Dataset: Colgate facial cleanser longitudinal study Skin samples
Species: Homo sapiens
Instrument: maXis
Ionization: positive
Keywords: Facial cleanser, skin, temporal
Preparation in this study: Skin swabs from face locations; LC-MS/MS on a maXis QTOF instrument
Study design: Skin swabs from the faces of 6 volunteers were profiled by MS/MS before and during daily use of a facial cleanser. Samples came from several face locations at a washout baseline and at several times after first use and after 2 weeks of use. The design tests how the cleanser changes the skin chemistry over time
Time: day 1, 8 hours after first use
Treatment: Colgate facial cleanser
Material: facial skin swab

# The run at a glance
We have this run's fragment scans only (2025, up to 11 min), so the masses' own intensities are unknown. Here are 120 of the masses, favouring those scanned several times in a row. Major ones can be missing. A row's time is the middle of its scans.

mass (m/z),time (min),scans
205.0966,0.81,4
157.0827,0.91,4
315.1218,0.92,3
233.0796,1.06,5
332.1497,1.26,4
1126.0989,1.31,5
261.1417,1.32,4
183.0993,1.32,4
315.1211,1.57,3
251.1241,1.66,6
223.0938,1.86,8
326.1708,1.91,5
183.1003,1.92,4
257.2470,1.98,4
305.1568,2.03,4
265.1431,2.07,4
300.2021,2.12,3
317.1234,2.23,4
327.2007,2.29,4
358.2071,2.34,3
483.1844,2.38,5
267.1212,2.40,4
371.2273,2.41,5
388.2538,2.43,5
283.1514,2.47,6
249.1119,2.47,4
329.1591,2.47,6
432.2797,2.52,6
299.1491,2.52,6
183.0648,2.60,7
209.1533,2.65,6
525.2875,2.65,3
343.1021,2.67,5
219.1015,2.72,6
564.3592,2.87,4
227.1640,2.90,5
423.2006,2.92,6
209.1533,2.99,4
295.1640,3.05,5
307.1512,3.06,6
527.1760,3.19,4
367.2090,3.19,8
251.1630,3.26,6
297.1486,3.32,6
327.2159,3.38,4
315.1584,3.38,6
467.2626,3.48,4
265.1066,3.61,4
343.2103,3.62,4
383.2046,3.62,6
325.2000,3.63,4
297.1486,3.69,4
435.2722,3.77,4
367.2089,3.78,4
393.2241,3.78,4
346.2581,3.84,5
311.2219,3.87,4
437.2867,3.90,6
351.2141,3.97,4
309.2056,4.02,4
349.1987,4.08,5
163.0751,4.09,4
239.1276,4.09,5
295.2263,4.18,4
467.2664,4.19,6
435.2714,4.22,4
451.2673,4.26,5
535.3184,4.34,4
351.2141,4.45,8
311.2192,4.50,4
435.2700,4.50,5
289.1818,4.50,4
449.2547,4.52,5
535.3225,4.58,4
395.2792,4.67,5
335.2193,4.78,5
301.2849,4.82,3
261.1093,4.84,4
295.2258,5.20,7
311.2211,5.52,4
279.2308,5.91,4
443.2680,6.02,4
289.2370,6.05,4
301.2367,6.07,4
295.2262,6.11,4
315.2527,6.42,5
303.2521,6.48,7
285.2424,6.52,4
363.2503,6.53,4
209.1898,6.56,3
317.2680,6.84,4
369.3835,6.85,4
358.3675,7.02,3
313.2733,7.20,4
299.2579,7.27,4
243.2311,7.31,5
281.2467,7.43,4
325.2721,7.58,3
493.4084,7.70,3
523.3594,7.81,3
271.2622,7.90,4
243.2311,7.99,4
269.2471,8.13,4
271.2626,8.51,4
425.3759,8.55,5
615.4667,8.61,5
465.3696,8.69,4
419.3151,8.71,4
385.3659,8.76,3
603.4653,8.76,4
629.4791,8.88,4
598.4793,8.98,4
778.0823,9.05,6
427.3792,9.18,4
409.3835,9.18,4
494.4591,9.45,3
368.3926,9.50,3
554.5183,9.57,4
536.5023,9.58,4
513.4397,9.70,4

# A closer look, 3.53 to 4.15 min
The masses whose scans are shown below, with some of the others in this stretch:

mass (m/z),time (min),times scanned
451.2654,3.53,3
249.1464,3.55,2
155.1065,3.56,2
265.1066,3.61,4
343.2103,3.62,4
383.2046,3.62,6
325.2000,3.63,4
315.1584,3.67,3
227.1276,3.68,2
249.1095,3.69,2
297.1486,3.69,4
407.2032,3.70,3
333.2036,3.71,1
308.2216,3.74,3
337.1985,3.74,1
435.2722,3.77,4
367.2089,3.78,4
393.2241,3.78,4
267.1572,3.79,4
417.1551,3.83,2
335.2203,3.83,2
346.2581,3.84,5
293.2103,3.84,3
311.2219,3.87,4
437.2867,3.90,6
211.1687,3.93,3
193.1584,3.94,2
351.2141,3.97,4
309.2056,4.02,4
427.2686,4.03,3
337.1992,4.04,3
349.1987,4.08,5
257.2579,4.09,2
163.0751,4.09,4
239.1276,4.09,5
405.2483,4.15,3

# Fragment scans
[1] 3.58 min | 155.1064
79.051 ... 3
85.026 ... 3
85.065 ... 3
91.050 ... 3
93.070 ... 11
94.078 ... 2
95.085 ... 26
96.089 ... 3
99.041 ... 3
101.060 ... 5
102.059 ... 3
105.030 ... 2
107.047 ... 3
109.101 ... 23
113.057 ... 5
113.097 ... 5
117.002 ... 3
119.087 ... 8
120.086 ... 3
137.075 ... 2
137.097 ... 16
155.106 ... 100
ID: Composition C9H15O2+; not identified further.
Fragment ions:
  155.106 C9H15O2+ (precursor)
  137.097 C9H13O+ loss of H2O
  119.087 C9H11+ loss of 2 H2O
  113.097 C7H13O+ loss of C2H2O
  109.101 C8H13+ loss of CH2O2
  101.060 C5H9O2+ loss of C4H6
  95.085 C7H11+ loss of C2H4O2
  93.070 C7H9+ loss of C2H6O2
  85.065 C5H9O+ loss of C4H6O

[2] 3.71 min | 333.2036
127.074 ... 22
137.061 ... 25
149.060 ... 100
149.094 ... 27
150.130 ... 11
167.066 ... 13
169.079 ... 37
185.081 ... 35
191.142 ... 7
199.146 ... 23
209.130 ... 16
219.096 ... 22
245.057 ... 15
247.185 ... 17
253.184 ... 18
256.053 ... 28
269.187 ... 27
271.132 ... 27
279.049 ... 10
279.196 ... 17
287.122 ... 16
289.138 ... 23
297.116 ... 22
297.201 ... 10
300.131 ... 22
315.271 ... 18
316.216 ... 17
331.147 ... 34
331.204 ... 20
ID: Losses from the precursor: CH2O2 + H2O to 269.187. Fragments with one fitting formula: 137.061 C8H9O2+.

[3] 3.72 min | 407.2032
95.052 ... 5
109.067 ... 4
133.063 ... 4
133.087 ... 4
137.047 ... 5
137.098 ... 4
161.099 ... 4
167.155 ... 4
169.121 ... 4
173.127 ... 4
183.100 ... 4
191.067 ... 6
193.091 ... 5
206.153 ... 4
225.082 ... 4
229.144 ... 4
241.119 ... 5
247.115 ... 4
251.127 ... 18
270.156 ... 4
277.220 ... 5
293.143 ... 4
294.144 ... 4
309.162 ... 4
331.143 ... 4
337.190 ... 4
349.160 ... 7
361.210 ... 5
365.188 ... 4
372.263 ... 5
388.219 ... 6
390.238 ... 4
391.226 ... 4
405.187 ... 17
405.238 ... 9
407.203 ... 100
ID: Tentative composition C22H31O7+. This scan alone may not settle the call.

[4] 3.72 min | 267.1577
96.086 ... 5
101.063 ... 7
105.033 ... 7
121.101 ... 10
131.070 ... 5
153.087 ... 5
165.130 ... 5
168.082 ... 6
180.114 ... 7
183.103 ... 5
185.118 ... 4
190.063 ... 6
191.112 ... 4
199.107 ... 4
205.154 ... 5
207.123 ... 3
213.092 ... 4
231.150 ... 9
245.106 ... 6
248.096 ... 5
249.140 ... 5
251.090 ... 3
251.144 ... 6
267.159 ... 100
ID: Composition C15H23O4+; not identified further. This scan alone may not settle the call.

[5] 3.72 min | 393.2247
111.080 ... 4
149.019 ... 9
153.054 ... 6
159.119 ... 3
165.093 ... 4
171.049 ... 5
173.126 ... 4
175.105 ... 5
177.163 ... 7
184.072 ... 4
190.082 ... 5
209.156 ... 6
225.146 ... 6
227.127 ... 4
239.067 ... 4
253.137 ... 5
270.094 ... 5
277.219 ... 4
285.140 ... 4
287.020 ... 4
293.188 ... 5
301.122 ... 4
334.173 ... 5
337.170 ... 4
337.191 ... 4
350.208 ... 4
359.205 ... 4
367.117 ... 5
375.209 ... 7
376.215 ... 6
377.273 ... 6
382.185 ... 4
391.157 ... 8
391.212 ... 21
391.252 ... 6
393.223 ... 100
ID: Tentative composition C20H34NaO6+. This scan alone may not settle the call.

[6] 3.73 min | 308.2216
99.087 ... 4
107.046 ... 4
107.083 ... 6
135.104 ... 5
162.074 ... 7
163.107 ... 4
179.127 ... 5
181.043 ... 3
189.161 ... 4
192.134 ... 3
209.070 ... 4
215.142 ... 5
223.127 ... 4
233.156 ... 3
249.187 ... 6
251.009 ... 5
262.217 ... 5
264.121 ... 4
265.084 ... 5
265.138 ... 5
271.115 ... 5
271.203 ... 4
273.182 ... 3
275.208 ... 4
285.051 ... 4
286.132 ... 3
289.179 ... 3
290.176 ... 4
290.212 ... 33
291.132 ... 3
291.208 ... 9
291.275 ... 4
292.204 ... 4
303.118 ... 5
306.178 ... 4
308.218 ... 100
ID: Formula candidates: C18H30NO3+ 0.68. Top candidate: [M+H]+ of C18H29NO3. Assuming C18H30NO3+: peaks explained: 290.212 C18H28NO2+, 262.217 C17H28NO+, 215.142 C15H19O+. Losses from the precursor: H2O to 290.212, CH2O2 to 262.217.

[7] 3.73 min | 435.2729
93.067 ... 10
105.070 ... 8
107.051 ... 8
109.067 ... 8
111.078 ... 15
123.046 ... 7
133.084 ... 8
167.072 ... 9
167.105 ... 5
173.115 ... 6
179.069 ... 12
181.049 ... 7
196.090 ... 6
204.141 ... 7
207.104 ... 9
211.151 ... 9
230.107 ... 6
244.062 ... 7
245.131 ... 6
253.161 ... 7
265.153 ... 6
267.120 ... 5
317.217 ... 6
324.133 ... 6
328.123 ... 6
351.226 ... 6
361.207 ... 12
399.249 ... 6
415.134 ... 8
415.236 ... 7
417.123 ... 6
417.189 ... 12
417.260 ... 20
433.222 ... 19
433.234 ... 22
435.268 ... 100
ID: Losses from the precursor: H2O to 417.260. Fragments with one fitting formula: 105.070 C8H9+.

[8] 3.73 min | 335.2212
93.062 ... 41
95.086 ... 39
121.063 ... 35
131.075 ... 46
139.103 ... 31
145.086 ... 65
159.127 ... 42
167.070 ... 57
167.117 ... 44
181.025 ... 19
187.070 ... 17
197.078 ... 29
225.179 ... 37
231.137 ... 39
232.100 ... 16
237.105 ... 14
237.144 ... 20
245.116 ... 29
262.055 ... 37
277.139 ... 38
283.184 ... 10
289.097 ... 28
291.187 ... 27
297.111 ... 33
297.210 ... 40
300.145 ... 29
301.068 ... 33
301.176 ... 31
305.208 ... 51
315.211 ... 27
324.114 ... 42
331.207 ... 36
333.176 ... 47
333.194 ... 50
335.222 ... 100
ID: Composition C20H31O4+; not identified further. Some main peaks are unassigned, so the spectrum may be mixed.

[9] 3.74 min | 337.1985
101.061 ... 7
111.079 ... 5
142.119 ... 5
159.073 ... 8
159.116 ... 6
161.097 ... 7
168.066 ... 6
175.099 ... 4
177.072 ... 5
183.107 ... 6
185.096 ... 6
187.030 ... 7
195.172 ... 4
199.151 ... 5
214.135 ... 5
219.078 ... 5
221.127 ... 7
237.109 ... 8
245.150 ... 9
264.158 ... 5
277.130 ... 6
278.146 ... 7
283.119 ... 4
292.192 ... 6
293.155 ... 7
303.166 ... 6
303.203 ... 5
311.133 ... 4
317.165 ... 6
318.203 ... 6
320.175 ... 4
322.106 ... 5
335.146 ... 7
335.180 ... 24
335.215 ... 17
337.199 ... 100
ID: Tentative composition C17H30NaO5+. The call may need more than this one scan.

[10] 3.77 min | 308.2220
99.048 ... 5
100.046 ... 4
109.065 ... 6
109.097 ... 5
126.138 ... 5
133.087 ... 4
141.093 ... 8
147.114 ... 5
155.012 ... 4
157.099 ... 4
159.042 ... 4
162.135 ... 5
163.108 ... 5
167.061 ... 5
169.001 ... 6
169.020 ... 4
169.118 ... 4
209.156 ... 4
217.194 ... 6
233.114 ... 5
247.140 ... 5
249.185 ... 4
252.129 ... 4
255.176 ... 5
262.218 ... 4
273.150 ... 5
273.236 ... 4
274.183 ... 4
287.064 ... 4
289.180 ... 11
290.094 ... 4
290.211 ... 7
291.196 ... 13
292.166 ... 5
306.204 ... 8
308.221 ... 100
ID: Composition C18H30NO3+; not identified further.

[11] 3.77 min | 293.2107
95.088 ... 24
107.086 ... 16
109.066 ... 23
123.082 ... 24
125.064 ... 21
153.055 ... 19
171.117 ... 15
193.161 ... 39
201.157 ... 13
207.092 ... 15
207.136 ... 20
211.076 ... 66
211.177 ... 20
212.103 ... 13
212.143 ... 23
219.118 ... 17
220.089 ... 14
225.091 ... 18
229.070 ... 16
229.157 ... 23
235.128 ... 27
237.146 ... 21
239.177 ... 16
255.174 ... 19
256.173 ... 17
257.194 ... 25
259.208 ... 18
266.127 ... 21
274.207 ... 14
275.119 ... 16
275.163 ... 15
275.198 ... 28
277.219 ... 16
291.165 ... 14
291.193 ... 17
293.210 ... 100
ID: Tentative composition C18H29O3+. This scan alone may not settle the call. Some main peaks are unassigned, so the spectrum may be mixed.

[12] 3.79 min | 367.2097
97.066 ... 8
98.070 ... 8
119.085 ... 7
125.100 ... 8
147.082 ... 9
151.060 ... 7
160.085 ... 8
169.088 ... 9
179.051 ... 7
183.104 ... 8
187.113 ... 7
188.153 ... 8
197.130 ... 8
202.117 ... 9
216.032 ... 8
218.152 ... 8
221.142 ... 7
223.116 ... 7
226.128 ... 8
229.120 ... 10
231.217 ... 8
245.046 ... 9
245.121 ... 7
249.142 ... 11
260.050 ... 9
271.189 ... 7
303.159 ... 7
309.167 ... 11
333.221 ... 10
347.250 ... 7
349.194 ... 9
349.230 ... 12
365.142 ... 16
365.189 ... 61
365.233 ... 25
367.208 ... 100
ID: Tentative composition C18H32NaO6+. This scan alone may not settle the call.

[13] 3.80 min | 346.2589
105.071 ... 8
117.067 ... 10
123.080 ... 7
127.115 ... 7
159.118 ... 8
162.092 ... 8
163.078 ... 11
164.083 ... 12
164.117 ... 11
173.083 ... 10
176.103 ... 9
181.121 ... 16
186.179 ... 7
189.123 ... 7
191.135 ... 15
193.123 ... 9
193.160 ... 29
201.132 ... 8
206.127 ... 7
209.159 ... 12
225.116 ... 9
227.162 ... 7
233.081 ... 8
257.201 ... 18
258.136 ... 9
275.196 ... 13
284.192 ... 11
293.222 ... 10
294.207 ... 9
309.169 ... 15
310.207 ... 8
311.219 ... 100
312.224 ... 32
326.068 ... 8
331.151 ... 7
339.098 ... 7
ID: Composition C18H36NO5+; not identified further. This scan alone may not settle the call.

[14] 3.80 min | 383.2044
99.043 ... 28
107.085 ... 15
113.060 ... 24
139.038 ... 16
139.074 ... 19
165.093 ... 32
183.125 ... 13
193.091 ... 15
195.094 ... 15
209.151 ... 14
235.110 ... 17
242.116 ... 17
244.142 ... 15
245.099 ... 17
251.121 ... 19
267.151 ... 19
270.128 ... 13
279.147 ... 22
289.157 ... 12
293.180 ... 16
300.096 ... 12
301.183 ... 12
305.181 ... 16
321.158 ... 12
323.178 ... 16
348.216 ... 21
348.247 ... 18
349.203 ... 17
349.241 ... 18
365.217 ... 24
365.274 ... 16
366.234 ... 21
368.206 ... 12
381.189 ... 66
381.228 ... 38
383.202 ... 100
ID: Fragments with one fitting formula: 113.060 C6H9O2+, 107.085 C8H11+.

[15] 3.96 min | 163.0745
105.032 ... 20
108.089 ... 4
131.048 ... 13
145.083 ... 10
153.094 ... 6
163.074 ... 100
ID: Likely formula C10H10O2 ([M+H]+, ion C10H11O2+).
Fragment ions:
  163.074 C10H11O2+ (precursor)
  131.048 C9H7O+ loss of CH4O
  105.032 C7H5O+ loss of C3H6O
Candidates for C10H10O2 [M+H]+, with the chance of each:
  Allyl benzoate, C=CCOC(=O)c1ccccc1: 0.32
  Benzoylacetone, CC(=O)CC(=O)c1ccccc1: 0.05
  1-(7-methoxycyclohepta-1,3,4,6-tetraen-1-yl)ethanone, COC1=CC=C=CC=C1C(C)=O: 0.04
  other: 0.59

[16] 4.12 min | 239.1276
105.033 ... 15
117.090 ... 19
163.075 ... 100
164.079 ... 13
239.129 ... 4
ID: Likely formula C13H18O4 ([M+H]+, ion C13H19O4+).
Fragment ions:
  239.129 C13H19O4+ (precursor)
  163.075 C10H11O2+ loss of C3H8O2
  117.090 C6H13O2+
  105.033 C7H5O+

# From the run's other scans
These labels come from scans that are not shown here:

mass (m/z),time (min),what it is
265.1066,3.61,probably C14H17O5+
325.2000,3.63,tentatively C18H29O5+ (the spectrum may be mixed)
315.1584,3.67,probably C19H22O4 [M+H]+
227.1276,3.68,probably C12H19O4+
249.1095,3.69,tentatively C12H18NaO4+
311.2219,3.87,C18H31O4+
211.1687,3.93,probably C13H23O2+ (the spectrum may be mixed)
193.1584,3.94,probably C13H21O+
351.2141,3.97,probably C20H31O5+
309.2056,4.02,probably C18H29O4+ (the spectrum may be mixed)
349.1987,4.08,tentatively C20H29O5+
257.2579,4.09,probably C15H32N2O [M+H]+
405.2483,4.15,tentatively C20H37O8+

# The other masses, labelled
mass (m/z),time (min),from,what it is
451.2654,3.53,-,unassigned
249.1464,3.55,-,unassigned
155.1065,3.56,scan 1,C9H15O2+
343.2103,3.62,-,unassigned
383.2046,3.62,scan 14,unassigned
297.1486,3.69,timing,probably [M+H-H2O]+ of the molecule that gives 315.1584 (C19H22O4)
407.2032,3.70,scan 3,tentatively C22H31O7+
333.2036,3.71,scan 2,unassigned
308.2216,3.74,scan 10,probably C18H30NO3+
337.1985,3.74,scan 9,tentatively C17H30NaO5+
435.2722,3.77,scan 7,unassigned
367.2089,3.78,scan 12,tentatively C18H32NaO6+
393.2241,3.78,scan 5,tentatively C20H34NaO6+
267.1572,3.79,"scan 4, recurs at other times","probably C15H23O4+ (perhaps background, or a peak's tail)"
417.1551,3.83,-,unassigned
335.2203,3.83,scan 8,probably C20H31O4+ (the spectrum may be mixed)
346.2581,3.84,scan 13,probably C18H36NO5+
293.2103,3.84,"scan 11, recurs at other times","tentatively C18H29O3+ (the spectrum may be mixed) (perhaps background, or a peak's tail)"
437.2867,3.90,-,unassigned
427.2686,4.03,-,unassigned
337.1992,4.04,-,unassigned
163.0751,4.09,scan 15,probably C10H10O2 [M+H]+
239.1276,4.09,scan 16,probably C13H18O4 [M+H]+

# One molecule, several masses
- At 3.67 min, 2 masses probably come from one molecule, C19H22O4: 315.1584 [M+H]+ and 297.1486 [M+H-H2O]+.